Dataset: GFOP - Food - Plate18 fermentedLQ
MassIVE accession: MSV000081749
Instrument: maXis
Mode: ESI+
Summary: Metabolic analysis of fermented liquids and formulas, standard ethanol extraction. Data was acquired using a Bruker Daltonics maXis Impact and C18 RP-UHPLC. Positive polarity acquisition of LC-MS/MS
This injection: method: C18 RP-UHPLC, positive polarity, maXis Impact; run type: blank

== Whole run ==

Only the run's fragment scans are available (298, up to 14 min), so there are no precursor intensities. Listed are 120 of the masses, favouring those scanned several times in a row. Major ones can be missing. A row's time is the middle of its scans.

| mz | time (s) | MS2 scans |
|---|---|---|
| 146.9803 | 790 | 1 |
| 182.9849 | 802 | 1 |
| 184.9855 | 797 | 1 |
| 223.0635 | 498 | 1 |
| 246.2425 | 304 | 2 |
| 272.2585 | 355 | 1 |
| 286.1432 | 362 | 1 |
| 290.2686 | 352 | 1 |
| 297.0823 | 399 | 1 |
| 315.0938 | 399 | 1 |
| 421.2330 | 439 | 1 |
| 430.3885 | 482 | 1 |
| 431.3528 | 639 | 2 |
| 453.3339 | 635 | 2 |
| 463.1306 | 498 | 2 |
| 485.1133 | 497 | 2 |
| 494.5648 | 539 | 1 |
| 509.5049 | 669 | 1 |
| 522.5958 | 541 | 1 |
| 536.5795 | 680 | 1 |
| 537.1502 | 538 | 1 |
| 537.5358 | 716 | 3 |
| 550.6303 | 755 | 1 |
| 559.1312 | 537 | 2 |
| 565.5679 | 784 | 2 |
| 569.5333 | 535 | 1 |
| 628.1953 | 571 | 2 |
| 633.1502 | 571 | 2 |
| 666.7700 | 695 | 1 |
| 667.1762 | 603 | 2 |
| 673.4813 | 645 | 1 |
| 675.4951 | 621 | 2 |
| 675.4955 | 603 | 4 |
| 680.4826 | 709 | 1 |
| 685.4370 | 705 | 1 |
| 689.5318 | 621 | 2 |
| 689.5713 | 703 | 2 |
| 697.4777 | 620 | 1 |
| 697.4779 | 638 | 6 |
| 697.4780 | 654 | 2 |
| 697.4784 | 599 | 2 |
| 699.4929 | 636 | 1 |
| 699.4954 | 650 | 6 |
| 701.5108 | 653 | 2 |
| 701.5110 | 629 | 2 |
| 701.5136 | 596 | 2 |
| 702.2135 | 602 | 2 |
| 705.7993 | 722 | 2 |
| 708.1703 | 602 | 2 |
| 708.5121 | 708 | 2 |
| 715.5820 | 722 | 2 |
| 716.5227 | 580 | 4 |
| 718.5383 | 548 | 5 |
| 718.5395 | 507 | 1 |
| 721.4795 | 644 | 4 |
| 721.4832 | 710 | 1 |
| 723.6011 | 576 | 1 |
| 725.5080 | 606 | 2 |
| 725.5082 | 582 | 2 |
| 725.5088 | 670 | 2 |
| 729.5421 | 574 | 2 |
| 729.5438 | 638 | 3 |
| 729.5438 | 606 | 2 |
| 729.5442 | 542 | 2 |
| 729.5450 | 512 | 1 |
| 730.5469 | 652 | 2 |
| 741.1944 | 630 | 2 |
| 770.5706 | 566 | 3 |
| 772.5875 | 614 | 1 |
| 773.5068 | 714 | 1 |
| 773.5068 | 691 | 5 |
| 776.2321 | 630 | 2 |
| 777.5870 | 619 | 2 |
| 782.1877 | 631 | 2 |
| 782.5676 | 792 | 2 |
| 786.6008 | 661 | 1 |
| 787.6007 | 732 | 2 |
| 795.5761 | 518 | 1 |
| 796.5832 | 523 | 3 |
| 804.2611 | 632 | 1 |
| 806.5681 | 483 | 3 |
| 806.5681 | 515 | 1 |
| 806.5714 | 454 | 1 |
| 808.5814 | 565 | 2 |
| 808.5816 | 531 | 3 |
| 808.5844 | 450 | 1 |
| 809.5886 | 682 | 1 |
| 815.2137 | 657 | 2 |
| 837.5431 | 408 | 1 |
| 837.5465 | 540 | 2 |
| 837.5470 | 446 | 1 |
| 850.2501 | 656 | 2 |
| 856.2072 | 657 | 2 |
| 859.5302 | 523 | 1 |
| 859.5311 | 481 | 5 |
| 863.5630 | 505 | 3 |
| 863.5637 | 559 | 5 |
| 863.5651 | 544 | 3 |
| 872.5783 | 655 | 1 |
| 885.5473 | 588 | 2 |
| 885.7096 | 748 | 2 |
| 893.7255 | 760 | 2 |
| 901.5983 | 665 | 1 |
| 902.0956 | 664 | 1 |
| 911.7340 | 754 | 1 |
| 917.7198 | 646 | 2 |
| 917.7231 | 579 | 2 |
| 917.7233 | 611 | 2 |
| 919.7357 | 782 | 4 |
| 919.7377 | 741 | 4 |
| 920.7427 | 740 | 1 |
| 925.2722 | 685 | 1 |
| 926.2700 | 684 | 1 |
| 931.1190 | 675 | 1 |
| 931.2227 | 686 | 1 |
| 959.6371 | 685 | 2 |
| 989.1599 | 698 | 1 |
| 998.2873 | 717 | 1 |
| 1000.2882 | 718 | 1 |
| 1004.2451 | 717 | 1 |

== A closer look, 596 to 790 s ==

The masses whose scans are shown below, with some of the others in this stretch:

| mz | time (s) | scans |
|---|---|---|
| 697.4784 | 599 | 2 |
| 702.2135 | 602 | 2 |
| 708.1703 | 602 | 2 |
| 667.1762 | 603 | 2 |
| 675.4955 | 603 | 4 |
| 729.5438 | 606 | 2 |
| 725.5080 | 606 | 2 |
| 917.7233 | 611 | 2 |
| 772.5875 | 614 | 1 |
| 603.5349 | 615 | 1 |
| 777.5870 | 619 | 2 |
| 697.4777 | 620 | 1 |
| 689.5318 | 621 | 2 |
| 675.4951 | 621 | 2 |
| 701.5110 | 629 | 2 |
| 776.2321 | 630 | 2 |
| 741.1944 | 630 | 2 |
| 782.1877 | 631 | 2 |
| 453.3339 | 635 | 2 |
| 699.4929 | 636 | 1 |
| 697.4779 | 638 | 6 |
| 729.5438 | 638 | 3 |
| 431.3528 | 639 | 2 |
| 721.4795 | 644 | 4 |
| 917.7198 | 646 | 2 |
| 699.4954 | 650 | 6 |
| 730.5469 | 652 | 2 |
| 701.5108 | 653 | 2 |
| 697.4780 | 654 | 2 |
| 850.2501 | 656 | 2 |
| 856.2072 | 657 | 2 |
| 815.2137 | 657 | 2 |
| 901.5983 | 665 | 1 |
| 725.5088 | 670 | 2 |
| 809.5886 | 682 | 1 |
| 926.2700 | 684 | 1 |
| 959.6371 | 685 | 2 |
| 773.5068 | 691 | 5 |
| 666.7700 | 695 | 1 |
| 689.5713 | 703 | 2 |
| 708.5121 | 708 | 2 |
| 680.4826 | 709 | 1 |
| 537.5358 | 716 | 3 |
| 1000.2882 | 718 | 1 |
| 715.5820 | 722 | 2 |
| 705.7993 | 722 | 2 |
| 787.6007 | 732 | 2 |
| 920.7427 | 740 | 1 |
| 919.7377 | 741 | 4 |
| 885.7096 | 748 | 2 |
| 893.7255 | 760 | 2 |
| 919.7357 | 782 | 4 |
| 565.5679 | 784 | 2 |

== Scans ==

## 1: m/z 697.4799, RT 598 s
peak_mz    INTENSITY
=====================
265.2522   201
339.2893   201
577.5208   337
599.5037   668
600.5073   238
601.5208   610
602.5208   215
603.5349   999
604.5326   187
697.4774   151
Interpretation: Ion formula probably C37H71NaO8P+. (p = 0.59). Class: Glycerophospholipids.
Peaks: 601.5208 = C37H70NaO4+ (loss of HO4P); 599.5037 = C37H68NaO4+ (loss of H3PO4); 265.2522 = C18H33O+

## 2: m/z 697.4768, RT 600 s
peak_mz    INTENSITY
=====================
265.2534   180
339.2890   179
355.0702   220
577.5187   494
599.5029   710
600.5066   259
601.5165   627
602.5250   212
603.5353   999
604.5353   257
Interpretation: Ion formula probably C37H71NaO8P+. (p = 0.59).
Peaks: 601.5165 = C37H70NaO4+ (loss of HO4P); 599.5029 = C37H68NaO4+ (loss of H3PO4); 577.5187 = C35H70NaO4+; 265.2534 = C18H33O+

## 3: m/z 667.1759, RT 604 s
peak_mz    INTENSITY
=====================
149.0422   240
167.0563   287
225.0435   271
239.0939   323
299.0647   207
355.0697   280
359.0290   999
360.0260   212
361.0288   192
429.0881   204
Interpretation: Likely siloxane background ion. (p = 0.95)

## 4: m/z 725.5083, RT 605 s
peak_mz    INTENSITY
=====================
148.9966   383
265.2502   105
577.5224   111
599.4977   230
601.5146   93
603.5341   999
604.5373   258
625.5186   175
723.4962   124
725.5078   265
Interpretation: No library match. Ranked ion formulas (unconfirmed): C39H75NaO8P+ 0.19.

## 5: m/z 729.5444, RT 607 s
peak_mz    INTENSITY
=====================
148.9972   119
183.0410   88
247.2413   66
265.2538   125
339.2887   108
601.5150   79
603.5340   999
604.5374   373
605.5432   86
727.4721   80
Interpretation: Tentatively CCCCCCCCC=CCCCCCCCC(=O)OCC(COP(=O)(O)OCC)OC(=O)CCCCCCCC=CCCCCCCCC or a related isomer (C41H77O8P, [M+H]+). (p = 0.55). Class: Glycerophospholipids.
Peaks: 603.5340 = C39H71O4+; 601.5150 = C39H69O4+; 339.2887 = C21H39O3+; 265.2538 = C18H33O+; 247.2413 = C18H31+; 183.0410 = C5H12O5P+

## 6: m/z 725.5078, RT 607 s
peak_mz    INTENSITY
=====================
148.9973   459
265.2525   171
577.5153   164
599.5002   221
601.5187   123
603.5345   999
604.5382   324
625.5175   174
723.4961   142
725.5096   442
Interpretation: Ion formula probably C41H74O8P+. This ion alone may not settle the call. (p = 0.63).
Peaks: 725.5096 = C41H74O8P+ (precursor); 625.5175 = C41H69O4+; 603.5345 = C39H71O4+; 601.5187 = C39H69O4+; 599.5002 = C39H67O4+; 577.5153 = C37H69O4+; 265.2525 = C18H33O+

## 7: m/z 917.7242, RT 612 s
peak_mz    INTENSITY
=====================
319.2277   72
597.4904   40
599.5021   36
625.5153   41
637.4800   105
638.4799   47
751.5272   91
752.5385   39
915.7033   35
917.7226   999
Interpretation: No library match. No formula scored well.

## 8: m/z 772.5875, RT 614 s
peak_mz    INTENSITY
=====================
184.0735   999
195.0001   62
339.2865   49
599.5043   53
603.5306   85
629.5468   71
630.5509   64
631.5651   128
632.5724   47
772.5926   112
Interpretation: Ion formula probably C43H83NO8P+. (p = 0.67).
Peaks: 772.5926 = C43H83NO8P+ (precursor); 632.5724 = C37H79NO4P+; 631.5651 = C41H75O4+; 629.5468 = C41H73O4+; 603.5306 = C39H71O4+; 184.0735 = C5H15NO4P+

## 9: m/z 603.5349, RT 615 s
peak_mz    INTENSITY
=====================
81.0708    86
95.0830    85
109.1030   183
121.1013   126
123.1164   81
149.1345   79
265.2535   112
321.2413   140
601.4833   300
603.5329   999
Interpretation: Ion formula probably C39H71O4+.

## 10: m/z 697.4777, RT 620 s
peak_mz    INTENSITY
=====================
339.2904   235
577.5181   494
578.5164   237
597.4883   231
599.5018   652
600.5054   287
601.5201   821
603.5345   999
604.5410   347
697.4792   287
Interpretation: Ion formula probably C37H71NaO8P+. (p = 0.59).
Peaks: 697.4792 = C37H71NaO8P+ (precursor); 601.5201 = C37H70NaO4+ (loss of HO4P); 599.5018 = C37H68NaO4+ (loss of H3PO4); 577.5181 = C35H70NaO4+; 339.2904 = C21H39O3+

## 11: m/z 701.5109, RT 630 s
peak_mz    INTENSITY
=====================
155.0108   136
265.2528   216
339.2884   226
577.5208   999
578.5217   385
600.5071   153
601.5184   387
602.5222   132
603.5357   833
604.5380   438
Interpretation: Tentatively CCCCCC=CCC=CCCCCCCCC(=O)OCC(COP(=O)(O)OCC)OC(=O)CCCCCCCCCCCCCCC or a related isomer (C39H73O8P, [M+H]+). (p = 0.51). Class: Glycerophospholipids.
Peaks: 603.5357 = C39H71O4+ (loss of H3PO4); 601.5184 = C39H69O4+; 600.5071 = C39H68O4+•; 577.5208 = C37H69O4+; 339.2884 = C21H39O3+; 265.2528 = C18H33O+; 155.0108 = C3H8O5P+

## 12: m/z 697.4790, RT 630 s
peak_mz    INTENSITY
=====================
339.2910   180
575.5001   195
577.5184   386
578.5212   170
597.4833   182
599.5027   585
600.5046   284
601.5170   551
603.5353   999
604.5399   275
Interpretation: Ion formula probably C37H71NaO8P+. (p = 0.59).
Peaks: 601.5170 = C37H70NaO4+ (loss of HO4P); 599.5027 = C37H68NaO4+ (loss of H3PO4); 577.5184 = C35H70NaO4+; 575.5001 = C35H68NaO4+; 339.2910 = C21H39O3+

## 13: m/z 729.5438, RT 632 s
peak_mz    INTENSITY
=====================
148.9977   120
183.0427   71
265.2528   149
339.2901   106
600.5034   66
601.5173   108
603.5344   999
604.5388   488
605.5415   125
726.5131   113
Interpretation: Tentatively CCCCCCCCC=CCCCCCCCC(=O)OCC(COP(=O)(O)OCC)OC(=O)CCCCCCCC=CCCCCCCCC or a related isomer (C41H77O8P, [M+H]+). (p = 0.55). Class: Glycerophospholipids.
Peaks: 603.5344 = C39H71O4+; 601.5173 = C39H69O4+; 339.2901 = C21H39O3+; 265.2528 = C18H33O+; 183.0427 = C5H12O5P+

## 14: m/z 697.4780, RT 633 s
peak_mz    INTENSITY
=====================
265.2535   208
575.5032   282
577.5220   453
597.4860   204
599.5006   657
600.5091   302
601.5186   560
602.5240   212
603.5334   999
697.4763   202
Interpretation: Ion formula probably C37H71NaO8P+. (p = 0.59). Class: Glycerophospholipids.
Peaks: 601.5186 = C37H70NaO4+ (loss of HO4P); 599.5006 = C37H68NaO4+ (loss of H3PO4); 575.5032 = C35H68NaO4+; 265.2535 = C18H33O+

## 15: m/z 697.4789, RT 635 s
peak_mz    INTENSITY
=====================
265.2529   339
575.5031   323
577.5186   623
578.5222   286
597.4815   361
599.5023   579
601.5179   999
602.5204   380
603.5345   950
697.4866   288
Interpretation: Ion formula probably C37H71NaO8P+. (p = 0.59).
Peaks: 601.5179 = C37H70NaO4+ (loss of HO4P); 599.5023 = C37H68NaO4+ (loss of H3PO4); 577.5186 = C35H70NaO4+; 575.5031 = C35H68NaO4+; 265.2529 = C18H33O+

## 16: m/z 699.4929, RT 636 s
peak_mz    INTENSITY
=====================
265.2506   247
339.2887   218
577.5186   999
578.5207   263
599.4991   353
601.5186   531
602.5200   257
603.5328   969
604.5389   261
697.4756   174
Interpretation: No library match. No formula scored well. Mass differences fit H3PO4 to 601.5186.

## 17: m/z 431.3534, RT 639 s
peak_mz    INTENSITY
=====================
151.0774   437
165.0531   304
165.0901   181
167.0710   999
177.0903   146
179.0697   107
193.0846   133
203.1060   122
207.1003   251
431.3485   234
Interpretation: Likely formula C28H46O3 ([M+H]+, ion C28H47O3+). (p = 0.71).
Ranked candidates for C28H46O3 [M+H]+: CC1=C(C)C2=C(CCC(C)(CCCC(C)CCCC(C)CCCC(C)C)O2)C(=O)C1=O, p=11%; CC(=CCC1=C(O)C(C)=C(C)C(=O)C1=O)CCCC(C)CCCC(C)CCCC(C)C, p=6%; Cc1c(O)cc2c(c1C)OC(C)(CCCC(C)CCCC(C)CCCC(C)C)CC2=O, p=5%; Cc1c(O)cc2c(c1C=O)OC(C)(CCCC(C)CCCC(C)CCCC(C)C)CC2, p=3%; none of these, p=75%
Peaks: 431.3485 = C28H47O3+ (precursor); 207.1003 = C12H15O3+; 203.1060 = C13H15O2+; 193.0846 = C11H13O3+; 179.0697 = C10H11O3+; 177.0903 = C11H13O2+; 167.0710 = C9H11O3+; 165.0901 = C10H13O2+

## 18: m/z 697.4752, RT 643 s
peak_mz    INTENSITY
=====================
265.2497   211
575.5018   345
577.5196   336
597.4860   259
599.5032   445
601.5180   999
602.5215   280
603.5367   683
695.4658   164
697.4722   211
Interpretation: Ion formula probably C37H71NaO8P+. (p = 0.59).
Peaks: 601.5180 = C37H70NaO4+ (loss of HO4P); 599.5032 = C37H68NaO4+ (loss of H3PO4); 577.5196 = C35H70NaO4+; 575.5018 = C35H68NaO4+; 265.2497 = C16H34NaO+

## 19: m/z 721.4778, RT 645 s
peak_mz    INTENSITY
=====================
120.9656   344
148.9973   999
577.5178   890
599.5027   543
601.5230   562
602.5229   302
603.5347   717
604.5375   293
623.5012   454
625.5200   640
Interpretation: Ion formula probably C39H71NaO8P+. (p = 0.70).
Peaks: 625.5200 = C39H70NaO4+ (loss of HO4P); 623.5012 = C39H68NaO4+ (loss of H3PO4); 599.5027 = C37H68NaO4+; 148.9973 = C2H7NaO4P+

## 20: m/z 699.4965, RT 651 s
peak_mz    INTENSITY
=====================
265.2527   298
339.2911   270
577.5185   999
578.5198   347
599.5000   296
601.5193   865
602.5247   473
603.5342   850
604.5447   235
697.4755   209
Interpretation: Probably PA 36:3, C39H71O8P, as [M+H]+. This scan alone may not settle the call. (p = 0.90).
Peaks: 604.5447 = C39H72O4+•; 603.5342 = C39H71O4+ (loss of HO4P); 602.5247 = C39H70O4+•; 601.5193 = C39H69O4+ (loss of H3PO4); 599.5000 = C39H67O4+; 577.5185 = C37H69O4+; 339.2911 = C21H39O3+; 265.2527 = C18H33O+

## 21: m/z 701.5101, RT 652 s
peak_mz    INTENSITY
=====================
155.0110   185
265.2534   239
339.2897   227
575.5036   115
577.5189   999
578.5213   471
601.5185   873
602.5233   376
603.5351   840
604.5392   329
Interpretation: Tentatively CCCCCC=CCC=CCCCCCCCC(=O)OCC(COP(=O)(O)OCC)OC(=O)CCCCCCCCCCCCCCC or a related isomer (C39H73O8P, [M+H]+). (p = 0.51). Class: Glycerophospholipids.
Peaks: 603.5351 = C39H71O4+ (loss of H3PO4); 601.5185 = C39H69O4+; 577.5189 = C37H69O4+; 575.5036 = C37H67O4+; 339.2897 = C21H39O3+; 265.2534 = C18H33O+; 155.0110 = C3H8O5P+

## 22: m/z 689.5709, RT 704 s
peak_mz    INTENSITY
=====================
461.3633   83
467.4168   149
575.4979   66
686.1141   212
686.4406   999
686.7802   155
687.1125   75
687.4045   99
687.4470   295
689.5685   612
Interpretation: Ion formula C41H78NaO6+; adduct and structure open. Some main peaks are unassigned, so the spectrum may be mixed.

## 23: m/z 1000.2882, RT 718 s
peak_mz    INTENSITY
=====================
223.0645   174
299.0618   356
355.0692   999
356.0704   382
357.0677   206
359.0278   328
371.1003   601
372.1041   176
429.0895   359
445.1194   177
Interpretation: Likely siloxane background ion. (p = 0.95)

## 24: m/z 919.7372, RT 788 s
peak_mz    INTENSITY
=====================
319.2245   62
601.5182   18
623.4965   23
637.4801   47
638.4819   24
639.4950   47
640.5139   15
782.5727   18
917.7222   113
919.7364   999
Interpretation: Ion formula probably C57H100NaO7+.

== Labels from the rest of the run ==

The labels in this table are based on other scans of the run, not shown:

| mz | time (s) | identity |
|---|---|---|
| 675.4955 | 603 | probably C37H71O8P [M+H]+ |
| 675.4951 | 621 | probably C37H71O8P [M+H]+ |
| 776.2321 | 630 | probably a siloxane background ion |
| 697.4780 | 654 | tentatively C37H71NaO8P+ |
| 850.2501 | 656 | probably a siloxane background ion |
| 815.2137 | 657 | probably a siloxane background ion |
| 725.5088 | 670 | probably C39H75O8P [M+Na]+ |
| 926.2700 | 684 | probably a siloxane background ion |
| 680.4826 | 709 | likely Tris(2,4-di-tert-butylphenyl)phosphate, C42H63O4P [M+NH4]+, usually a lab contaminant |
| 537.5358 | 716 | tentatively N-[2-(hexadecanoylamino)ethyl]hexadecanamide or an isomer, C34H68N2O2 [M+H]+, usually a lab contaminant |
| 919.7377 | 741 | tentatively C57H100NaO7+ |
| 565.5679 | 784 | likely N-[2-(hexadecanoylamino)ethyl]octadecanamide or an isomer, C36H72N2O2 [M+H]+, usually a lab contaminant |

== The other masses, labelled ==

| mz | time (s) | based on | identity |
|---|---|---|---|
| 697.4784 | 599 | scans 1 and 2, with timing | probably [M+Na]+ of the molecule that gives 675.4955 (C37H71O8P) |
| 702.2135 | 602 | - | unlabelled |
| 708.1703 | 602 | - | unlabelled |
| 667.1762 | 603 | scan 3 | probably a siloxane background ion |
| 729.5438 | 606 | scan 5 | tentatively CCCCCCCCC=CCCCCCCCC(=O)OCC(COP(=O)(O)OCC)OC(=O)CCCCCCCC=CCCCCCCCC or an isomer, C41H77O8P [M+H]+ |
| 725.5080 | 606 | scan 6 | tentatively C41H74O8P+ |
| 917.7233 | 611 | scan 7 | unlabelled |
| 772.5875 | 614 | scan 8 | tentatively C43H83NO8P+ |
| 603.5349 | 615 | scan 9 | tentatively C39H71O4+ |
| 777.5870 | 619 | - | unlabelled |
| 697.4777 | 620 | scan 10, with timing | probably [M+Na]+ of the molecule that gives 675.4951 (C37H71O8P) |
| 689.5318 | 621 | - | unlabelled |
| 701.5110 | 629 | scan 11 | tentatively CCCCCC=CCC=CCCCCCCCC(=O)OCC(COP(=O)(O)OCC)OC(=O)CCCCCCCCCCCCCCC or an isomer, C39H73O8P [M+H]+ |
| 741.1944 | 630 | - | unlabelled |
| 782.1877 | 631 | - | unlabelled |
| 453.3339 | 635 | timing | probably [M+Na]+ of the molecule that gives 431.3528 (C28H46O3) |
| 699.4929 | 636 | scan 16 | unlabelled |
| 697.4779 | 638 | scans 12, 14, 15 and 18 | tentatively C37H71NaO8P+ |
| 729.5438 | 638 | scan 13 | tentatively CCCCCCCCC=CCCCCCCCC(=O)OCC(COP(=O)(O)OCC)OC(=O)CCCCCCCC=CCCCCCCCC or an isomer, C41H77O8P [M+H]+ |
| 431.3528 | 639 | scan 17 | probably C28H46O3 [M+H]+ |
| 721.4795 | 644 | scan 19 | tentatively C39H71NaO8P+ |
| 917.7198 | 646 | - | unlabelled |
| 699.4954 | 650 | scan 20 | likely PA 36:3, C39H71O8P [M+H]+ |
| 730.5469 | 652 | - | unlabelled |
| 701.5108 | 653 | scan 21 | tentatively CCCCCC=CCC=CCCCCCCCC(=O)OCC(COP(=O)(O)OCC)OC(=O)CCCCCCCCCCCCCCC or an isomer, C39H73O8P [M+H]+ |
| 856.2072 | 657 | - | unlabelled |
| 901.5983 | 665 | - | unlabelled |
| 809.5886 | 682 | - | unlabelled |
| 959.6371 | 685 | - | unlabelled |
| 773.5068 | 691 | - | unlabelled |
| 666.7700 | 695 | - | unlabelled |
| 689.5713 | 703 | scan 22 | probably C41H78NaO6+ (the spectrum may be mixed) |
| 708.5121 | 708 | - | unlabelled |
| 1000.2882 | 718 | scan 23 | probably a siloxane background ion |
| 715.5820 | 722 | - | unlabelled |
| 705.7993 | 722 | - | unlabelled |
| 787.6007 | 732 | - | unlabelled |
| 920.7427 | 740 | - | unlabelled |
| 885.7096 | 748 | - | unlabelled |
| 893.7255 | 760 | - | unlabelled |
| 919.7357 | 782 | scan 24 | tentatively C57H100NaO7+ |

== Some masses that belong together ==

- At 603 s, 2 masses probably come from one molecule, C37H71O8P: 675.4955 [M+H]+ and 697.4784 [M+Na]+.
- At 621 s, 2 masses probably come from one molecule, C37H71O8P: 675.4951 [M+H]+ and 697.4777 [M+Na]+.
- At 639 s, 2 masses probably come from one molecule, C28H46O3: 431.3528 [M+H]+ and 453.3339 [M+Na]+.